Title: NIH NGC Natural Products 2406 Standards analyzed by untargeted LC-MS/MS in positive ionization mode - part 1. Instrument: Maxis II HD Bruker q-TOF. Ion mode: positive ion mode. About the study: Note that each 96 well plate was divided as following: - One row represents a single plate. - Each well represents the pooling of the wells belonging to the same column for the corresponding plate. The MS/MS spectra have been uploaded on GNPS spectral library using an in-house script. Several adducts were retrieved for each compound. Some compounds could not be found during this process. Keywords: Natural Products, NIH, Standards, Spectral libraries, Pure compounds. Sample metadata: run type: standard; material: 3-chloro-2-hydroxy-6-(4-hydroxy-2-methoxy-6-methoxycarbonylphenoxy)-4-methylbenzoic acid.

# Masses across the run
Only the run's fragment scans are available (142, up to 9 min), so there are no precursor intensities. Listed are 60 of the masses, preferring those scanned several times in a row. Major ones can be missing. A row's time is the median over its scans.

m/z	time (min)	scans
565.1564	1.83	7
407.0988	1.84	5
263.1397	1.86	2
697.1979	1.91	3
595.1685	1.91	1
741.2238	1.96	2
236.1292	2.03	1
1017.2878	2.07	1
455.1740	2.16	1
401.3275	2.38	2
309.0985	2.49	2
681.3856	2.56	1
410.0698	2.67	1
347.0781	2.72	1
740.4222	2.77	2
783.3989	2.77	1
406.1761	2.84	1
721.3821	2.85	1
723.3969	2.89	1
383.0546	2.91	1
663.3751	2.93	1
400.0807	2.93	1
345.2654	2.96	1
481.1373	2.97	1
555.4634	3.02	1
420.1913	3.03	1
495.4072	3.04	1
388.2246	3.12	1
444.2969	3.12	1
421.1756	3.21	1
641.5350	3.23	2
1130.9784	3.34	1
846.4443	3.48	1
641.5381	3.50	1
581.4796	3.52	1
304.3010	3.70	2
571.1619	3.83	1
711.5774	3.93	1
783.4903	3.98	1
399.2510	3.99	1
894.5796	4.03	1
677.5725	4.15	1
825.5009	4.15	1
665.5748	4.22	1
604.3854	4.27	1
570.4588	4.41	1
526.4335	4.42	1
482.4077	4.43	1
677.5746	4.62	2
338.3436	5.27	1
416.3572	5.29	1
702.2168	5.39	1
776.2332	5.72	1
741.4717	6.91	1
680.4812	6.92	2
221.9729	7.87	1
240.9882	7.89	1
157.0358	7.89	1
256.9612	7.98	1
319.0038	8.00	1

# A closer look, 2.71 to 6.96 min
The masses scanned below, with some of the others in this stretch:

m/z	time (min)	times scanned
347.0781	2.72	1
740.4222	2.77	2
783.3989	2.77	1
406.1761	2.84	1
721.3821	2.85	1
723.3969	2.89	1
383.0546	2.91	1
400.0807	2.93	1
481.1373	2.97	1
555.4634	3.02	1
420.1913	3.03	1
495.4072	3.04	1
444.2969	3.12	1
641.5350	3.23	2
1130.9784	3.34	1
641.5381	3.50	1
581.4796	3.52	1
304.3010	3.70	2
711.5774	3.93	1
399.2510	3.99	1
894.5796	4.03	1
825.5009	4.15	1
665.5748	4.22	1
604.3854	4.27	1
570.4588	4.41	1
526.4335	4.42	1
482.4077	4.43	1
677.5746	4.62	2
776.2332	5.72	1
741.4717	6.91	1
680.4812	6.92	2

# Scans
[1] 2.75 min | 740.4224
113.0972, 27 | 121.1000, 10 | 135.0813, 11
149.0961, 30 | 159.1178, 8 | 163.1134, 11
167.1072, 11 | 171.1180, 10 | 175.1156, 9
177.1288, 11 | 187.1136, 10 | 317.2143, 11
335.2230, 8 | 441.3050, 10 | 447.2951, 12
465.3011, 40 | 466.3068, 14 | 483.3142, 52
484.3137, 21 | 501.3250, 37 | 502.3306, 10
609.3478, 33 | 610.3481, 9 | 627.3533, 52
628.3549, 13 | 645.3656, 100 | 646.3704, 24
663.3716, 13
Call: Composition C38H62NO13+; not identified further. Confidence 0.99.
Fragment ions:
- 113.0972: C7H13O+
- 121.1000: C9H13+
- 135.0813: C9H11O+
- 149.0961: C10H13O+
- 159.1178: C12H15+
- 163.1134: C11H15O+
- 167.1072: C10H15O2+
- 171.1180: C13H15+
- 177.1288: C12H17O+
- 187.1136: C13H15O+
- 335.2230: C20H31O4+
- 447.2951: C23H43O8+
- 465.3011: C23H45O9+
- 484.3137: C22H46NO10+
- 610.3481: C28H52NO13+
- 627.3533: C36H51O9+
- 645.3656: C36H53O10+
- 663.3716: C36H55O11+ (loss of C2H7NO2)

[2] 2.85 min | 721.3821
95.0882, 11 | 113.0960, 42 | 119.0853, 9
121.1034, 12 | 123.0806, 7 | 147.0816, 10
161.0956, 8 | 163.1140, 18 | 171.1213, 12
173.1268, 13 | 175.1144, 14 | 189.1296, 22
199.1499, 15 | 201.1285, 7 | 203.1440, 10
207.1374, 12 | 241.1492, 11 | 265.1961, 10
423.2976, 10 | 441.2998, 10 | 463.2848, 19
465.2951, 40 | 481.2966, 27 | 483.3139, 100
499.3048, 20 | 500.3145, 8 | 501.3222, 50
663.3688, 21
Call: Ion formula probably C38H57O13+. Confidence 0.59.
Fragment ions:
- 113.0960: C7H13O+
- 119.0853: C9H11+
- 123.0806: C8H11O+
- 147.0816: C10H11O+
- 161.0956: C11H13O+
- 189.1296: C13H17O+
- 199.1499: C15H19+
- 201.1285: C14H17O+
- 203.1440: C14H19O+
- 207.1374: C13H19O2+
- 265.1961: C20H25+
- 423.2976: C21H43O8+
- 441.2998: C28H41O4+
- 465.2951: C30H41O4+
- 499.3048: C30H43O6+
- 663.3688: C36H55O11+ (loss of C2H2O2)
Ranked candidates for C38H56O13 [M+H]+:
- Cucurbitacin B 2-O-beta-D-glucoside, CC(=O)OC(C)(C)C=CC(=O)C(C)(O)C1C(O)CC2(C)C3CC=C4C(CC(OC5OC(CO)C(O)C(O)C5O)C(=O)C4(C)C)C3(C)C(=O)CC12C, p=8%
- CC(=O)OC(C)(C)CCC(=O)C(C)(O)C1C(O)CC2(C)C3CC=C4C(CC(OC5OC(CO)C(O)C(=O)C5O)C(=O)C4(C)C)C3(C)C(=O)CC12C (in silico), p=3%
- something else, p=89%

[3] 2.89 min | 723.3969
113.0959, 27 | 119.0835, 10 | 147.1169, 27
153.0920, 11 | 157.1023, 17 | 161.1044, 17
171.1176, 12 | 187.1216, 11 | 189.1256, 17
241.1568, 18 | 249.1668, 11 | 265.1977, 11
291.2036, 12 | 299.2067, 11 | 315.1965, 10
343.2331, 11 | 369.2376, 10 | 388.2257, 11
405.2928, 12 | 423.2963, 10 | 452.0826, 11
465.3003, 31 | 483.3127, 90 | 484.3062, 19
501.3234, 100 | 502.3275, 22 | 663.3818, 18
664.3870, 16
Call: [M+H]+ of C38H58O13; probably Arvenin II, CC(=O)OC(C)(C)CCC(=O)C(C)(O)C1C(O)CC2(C)C3CC=C4C(CC(OC5OC(CO)C(O)C(O)C5O)C(=O)C4(C)C)C3(C)C(=O)CC12C or a near isomer. Confidence 0.85.
Fragment ions:
- 113.0959: C7H13O+
- 147.1169: C11H15+
- 153.0920: C9H13O2+
- 157.1023: C12H13+
- 171.1176: C13H15+
- 189.1256: C13H17O+
- 241.1568: C17H21O+
- 265.1977: C20H25+
- 315.1965: C20H27O3+
- 423.2963: C21H43O8+
- 465.3003: C30H41O4+
- 663.3818: C36H55O11+ (loss of C2H4O2)

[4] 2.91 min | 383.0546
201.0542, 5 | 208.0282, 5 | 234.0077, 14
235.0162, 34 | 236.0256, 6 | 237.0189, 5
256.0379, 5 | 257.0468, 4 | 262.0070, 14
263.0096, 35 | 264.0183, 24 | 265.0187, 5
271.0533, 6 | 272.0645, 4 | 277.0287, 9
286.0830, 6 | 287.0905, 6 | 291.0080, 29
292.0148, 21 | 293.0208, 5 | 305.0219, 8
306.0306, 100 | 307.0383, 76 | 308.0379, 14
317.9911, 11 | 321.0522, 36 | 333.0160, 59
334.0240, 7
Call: Tentatively Isodihydromaldoxin, COC(=O)c1cc(O)cc(OC)c1Oc1cc(C)c(Cl)c(O)c1C(=O)O or a related isomer (C17H15ClO8, [M+H]+). Confidence 0.52. Likely class: Benzene and substituted derivatives.
Fragment ions:
- 235.0162: C12H8ClO3+
- 257.0468: C14H9O5+
- 263.0096: C13H8ClO4+
- 271.0533: C16H12ClO2+
- 277.0287: C14H10ClO4+
- 287.0905: C16H15O5+ (loss of CHClO3)
- 291.0080: C14H8ClO5+ (loss of C3H8O3)
- 305.0219: C15H10ClO5+ (loss of C2H6O3)
- 307.0383: C15H12ClO5+ (loss of C2H4O3)
- 321.0522: C16H14ClO5+ (loss of CH2O3)
- 333.0160: C16H10ClO6+

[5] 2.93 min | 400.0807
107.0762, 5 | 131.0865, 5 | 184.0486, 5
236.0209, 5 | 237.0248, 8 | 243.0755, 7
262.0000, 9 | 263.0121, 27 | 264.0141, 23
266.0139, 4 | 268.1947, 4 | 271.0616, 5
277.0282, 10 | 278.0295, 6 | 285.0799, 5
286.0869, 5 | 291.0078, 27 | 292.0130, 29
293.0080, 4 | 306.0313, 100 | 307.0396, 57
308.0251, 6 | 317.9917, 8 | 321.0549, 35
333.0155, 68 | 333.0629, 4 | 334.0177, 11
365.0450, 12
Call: Elutes with scan 4, and together they fit one molecule, C17H15ClO8, as [M+H]+ there and [M+NH4]+ here. So this ion is probably C17H19ClNO8+.
Fragment ions:
- 131.0865: C10H11+
- 236.0209: C10H6NO6+
- 243.0755: C12H16ClO3+
- 263.0121: C13H8ClO4+
- 264.0141: C11H6NO7+
- 271.0616: C15H11O5+
- 277.0282: C14H10ClO4+
- 278.0295: C12H8NO7+
- 286.0869: C13H17ClNO4+
- 291.0078: C14H8ClO5+
- 293.0080: C10H10ClO8+
- 307.0396: C15H12ClO5+ (loss of C2H7NO3)
- 321.0549: C16H14ClO5+ (loss of CH5NO3)
- 333.0155: C16H10ClO6+
- 365.0450: C17H14ClO7+ (loss of H2O + NH3)

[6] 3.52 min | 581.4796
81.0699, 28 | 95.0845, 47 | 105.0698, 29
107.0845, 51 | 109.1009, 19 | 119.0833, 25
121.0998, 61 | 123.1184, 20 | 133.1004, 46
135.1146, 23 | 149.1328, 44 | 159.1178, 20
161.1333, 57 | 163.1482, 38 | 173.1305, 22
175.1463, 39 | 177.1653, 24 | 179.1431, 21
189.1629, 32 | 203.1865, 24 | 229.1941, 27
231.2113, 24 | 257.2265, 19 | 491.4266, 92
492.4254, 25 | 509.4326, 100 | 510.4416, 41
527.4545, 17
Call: Tentatively Giganin, CCCCCCCCCCCCCCC(O)C(O)CCC=CCCC(O)CCCCCC(O)CC1=CC(C)OC1=O or a related isomer (C35H64O6, [M+H]+). Confidence 0.54.
Fragment ions:
- 81.0699: C6H9+
- 95.0845: C7H11+
- 105.0698: C8H9+
- 107.0845: C8H11+
- 109.1009: C8H13+
- 121.0998: C9H13+
- 123.1184: C9H15+
- 133.1004: C10H13+
- 149.1328: C11H17+
- 159.1178: C12H15+
- 161.1333: C12H17+
- 163.1482: C12H19+
- 173.1305: C13H17+
- 175.1463: C13H19+
- 177.1653: C13H21+
- 179.1431: C12H19O+
- 189.1629: C14H21+
- 229.1941: C17H25+
- 231.2113: C17H27+
- 257.2265: C19H29+
- 509.4326: C35H57O2+

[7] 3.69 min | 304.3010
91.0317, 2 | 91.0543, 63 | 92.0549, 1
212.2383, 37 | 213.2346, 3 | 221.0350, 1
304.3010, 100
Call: Benzododecinium, CCCCCCCCCCCC[N+](C)(C)Cc1ccccc1 or a close isomer (C21H38N, [M]+). Confidence 0.96. Likely class: Benzene and substituted derivatives.
Fragment ions:
- 91.0543: C7H7+
- 212.2383: C14H30N+ (loss of C7H8)
- 304.3010: precursor

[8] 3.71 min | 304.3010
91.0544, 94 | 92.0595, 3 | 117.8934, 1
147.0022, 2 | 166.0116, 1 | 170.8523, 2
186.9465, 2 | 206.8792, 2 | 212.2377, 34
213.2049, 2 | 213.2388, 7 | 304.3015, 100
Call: Benzododecinium, CCCCCCCCCCCC[N+](C)(C)Cc1ccccc1 or a close isomer (C21H38N, [M]+). Confidence 0.93.
Fragment ions:
- 91.0544: C7H7+
- 212.2377: C14H30N+ (loss of C7H8)
- 304.3015: precursor

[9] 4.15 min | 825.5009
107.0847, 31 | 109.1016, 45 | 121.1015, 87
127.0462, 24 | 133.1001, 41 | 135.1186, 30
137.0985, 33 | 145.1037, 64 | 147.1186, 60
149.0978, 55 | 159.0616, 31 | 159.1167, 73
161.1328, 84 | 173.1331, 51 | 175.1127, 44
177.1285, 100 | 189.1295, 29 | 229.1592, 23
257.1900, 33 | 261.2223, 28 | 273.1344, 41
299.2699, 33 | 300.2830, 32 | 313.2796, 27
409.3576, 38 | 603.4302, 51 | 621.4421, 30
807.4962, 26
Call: Ion formula probably C44H73O14+. Confidence 0.54.
Fragment ions:
- 107.0847: C8H11+
- 109.1016: C8H13+
- 121.1015: C9H13+
- 133.1001: C10H13+
- 135.1186: C10H15+
- 147.1186: C11H15+
- 149.0978: C10H13O+
- 159.1167: C12H15+
- 161.1328: C12H17+
- 173.1331: C13H17+
- 175.1127: C12H15O+
- 177.1285: C12H17O+
- 189.1295: C13H17O+
- 229.1592: C16H21O+
- 257.1900: C18H25O+
- 261.2223: C18H29O+
- 273.1344: C13H21O6+
- 299.2699: C22H35+
- 603.4302: C36H59O7+
- 621.4421: C36H61O8+
- 807.4962: C44H71O13+ (loss of H2O)

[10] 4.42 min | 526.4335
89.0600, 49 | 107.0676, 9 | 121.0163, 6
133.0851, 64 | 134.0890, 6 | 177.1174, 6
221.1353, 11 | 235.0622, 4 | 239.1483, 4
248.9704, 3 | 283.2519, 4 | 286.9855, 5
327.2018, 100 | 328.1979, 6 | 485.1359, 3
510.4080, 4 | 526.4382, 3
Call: Likely formula C27H56O8 ([M+NH4]+, ion C27H60NO8+). Confidence 0.96.
Fragment ions:
- 327.2018: C14H31O8+
- 328.1979: C13H30NO8+
Ranked candidates for C27H56O8 [M+NH4]+:
- CCCCCCCCCCCCCOCCOCCOCCOCCOCCOCCOCCO, p=19%
- CCCCCCCCCCCC(C)OCCOCCOCCOCCOCCOCCOCCO (in silico), p=10%
- something else, p=71%

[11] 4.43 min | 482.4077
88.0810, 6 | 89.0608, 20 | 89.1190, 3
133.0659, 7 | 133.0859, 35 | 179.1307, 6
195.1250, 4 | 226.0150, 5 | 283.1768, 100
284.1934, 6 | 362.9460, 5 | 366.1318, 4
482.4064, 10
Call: Likely formula C25H52O7 ([M+NH4]+, ion C25H56NO7+). Confidence 0.94. Likely class: Organooxygen compounds.
Fragment ions:
- 133.0659: C9H9O+
- 283.1768: C12H27O7+
- 482.4064: precursor
Ranked candidates for C25H52O7 [M+NH4]+:
- CCCCCCCCCCCCCOCCOCCOCCOCCOCCOCCO, p=25%
- CCCCCCCCCCCC(C)OCCOCCOCCOCCOCCOCCO (in silico), p=5%
- something else, p=70%

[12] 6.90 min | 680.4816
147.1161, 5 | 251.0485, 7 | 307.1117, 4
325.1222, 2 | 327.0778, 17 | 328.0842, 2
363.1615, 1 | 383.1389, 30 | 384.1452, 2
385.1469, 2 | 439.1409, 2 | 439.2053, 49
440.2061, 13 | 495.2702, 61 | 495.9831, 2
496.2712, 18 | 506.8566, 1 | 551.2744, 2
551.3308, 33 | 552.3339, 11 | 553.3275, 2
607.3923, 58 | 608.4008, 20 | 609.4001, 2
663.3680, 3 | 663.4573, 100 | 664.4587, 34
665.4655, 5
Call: Likely Tris(2,4-di-tert-butylphenyl)phosphate, CC(C)(C)c1ccc(OP(=O)(Oc2ccc(C(C)(C)C)cc2C(C)(C)C)Oc2ccc(C(C)(C)C)cc2C(C)(C)C)c(C(C)(C)C)c1 (C42H63O4P, [M+NH4]+). Confidence 0.84. Likely class: Organic phosphoric acids and derivatives.
Fragment ions:
- 147.1161: C11H15+
- 383.1389: C22H24O4P+
- 439.2053: C26H32O4P+
- 495.2702: C30H40O4P+
- 551.3308: C34H48O4P+
- 607.3923: C38H56O4P+ (loss of C4H11N)
- 663.4573: C42H64O4P+ (loss of NH3)
Ranked candidates for C42H63O4P [M+NH4]+:
- Tris(2,4-di-tert-butylphenyl)phosphate, CC(C)(C)c1ccc(OP(=O)(Oc2ccc(C(C)(C)C)cc2C(C)(C)C)Oc2ccc(C(C)(C)C)cc2C(C)(C)C)c(C(C)(C)C)c1, p=84%
- something else, p=16%

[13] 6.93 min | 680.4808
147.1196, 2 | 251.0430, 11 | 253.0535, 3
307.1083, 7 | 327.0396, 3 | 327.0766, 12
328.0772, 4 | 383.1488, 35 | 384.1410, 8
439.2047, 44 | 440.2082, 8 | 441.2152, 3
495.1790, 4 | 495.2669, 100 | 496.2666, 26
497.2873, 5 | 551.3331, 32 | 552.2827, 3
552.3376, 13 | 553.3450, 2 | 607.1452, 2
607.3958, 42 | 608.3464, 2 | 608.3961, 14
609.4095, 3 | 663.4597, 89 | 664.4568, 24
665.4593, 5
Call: Composition C42H67NO4P+; not identified further. Confidence 0.94. Likely class: Organic phosphoric acids and derivatives.
Fragment ions:
- 439.2047: C26H32O4P+
- 495.2669: C30H40O4P+
- 496.2666: C29H39NO4P+
- 497.2873: C30H42O4P+
- 551.3331: C34H48O4P+
- 607.3958: C38H56O4P+ (loss of C4H11N)
- 663.4597: C42H64O4P+ (loss of NH3)
- 664.4568: C41H63NO4P+ (loss of CH4)

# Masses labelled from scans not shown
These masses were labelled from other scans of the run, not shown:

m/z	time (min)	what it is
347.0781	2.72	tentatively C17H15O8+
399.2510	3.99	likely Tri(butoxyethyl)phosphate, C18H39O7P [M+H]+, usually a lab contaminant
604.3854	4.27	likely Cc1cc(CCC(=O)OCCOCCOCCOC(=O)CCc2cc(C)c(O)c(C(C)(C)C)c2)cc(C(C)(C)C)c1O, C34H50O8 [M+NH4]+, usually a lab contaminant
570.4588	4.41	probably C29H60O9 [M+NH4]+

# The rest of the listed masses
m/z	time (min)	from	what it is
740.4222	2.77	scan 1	C38H62NO13+
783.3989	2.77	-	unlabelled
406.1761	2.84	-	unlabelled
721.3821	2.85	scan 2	tentatively C38H57O13+
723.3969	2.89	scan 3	likely Arvenin II or an isomer, C38H58O13 [M+H]+
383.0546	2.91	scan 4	tentatively Isodihydromaldoxin or an isomer, C17H15ClO8 [M+H]+
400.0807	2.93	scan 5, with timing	probably [M+NH4]+ of the molecule that gives 383.0546 (tentatively Isodihydromaldoxin or an isomer)
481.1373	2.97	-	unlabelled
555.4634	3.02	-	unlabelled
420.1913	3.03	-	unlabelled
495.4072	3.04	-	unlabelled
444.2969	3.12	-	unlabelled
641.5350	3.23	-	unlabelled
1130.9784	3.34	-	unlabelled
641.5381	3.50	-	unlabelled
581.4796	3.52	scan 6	tentatively Giganin or an isomer, C35H64O6 [M+H]+
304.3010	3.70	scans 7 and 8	Benzododecinium or an isomer, C21H38N [M]+, usually a lab contaminant
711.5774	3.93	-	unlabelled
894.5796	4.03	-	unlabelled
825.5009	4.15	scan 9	tentatively C44H73O14+
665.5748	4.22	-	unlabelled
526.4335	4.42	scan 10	probably C27H56O8 [M+NH4]+
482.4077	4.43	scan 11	probably C25H52O7 [M+NH4]+
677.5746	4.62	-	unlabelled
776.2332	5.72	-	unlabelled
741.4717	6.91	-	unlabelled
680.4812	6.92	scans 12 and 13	likely Tris(2,4-di-tert-butylphenyl)phosphate, C42H63O4P [M+NH4]+, usually a lab contaminant

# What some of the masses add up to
- At 2.91 min, 2 masses probably come from one molecule, tentatively Isodihydromaldoxin or an isomer (C17H15ClO8): 383.0546 [M+H]+ and 400.0807 [M+NH4]+.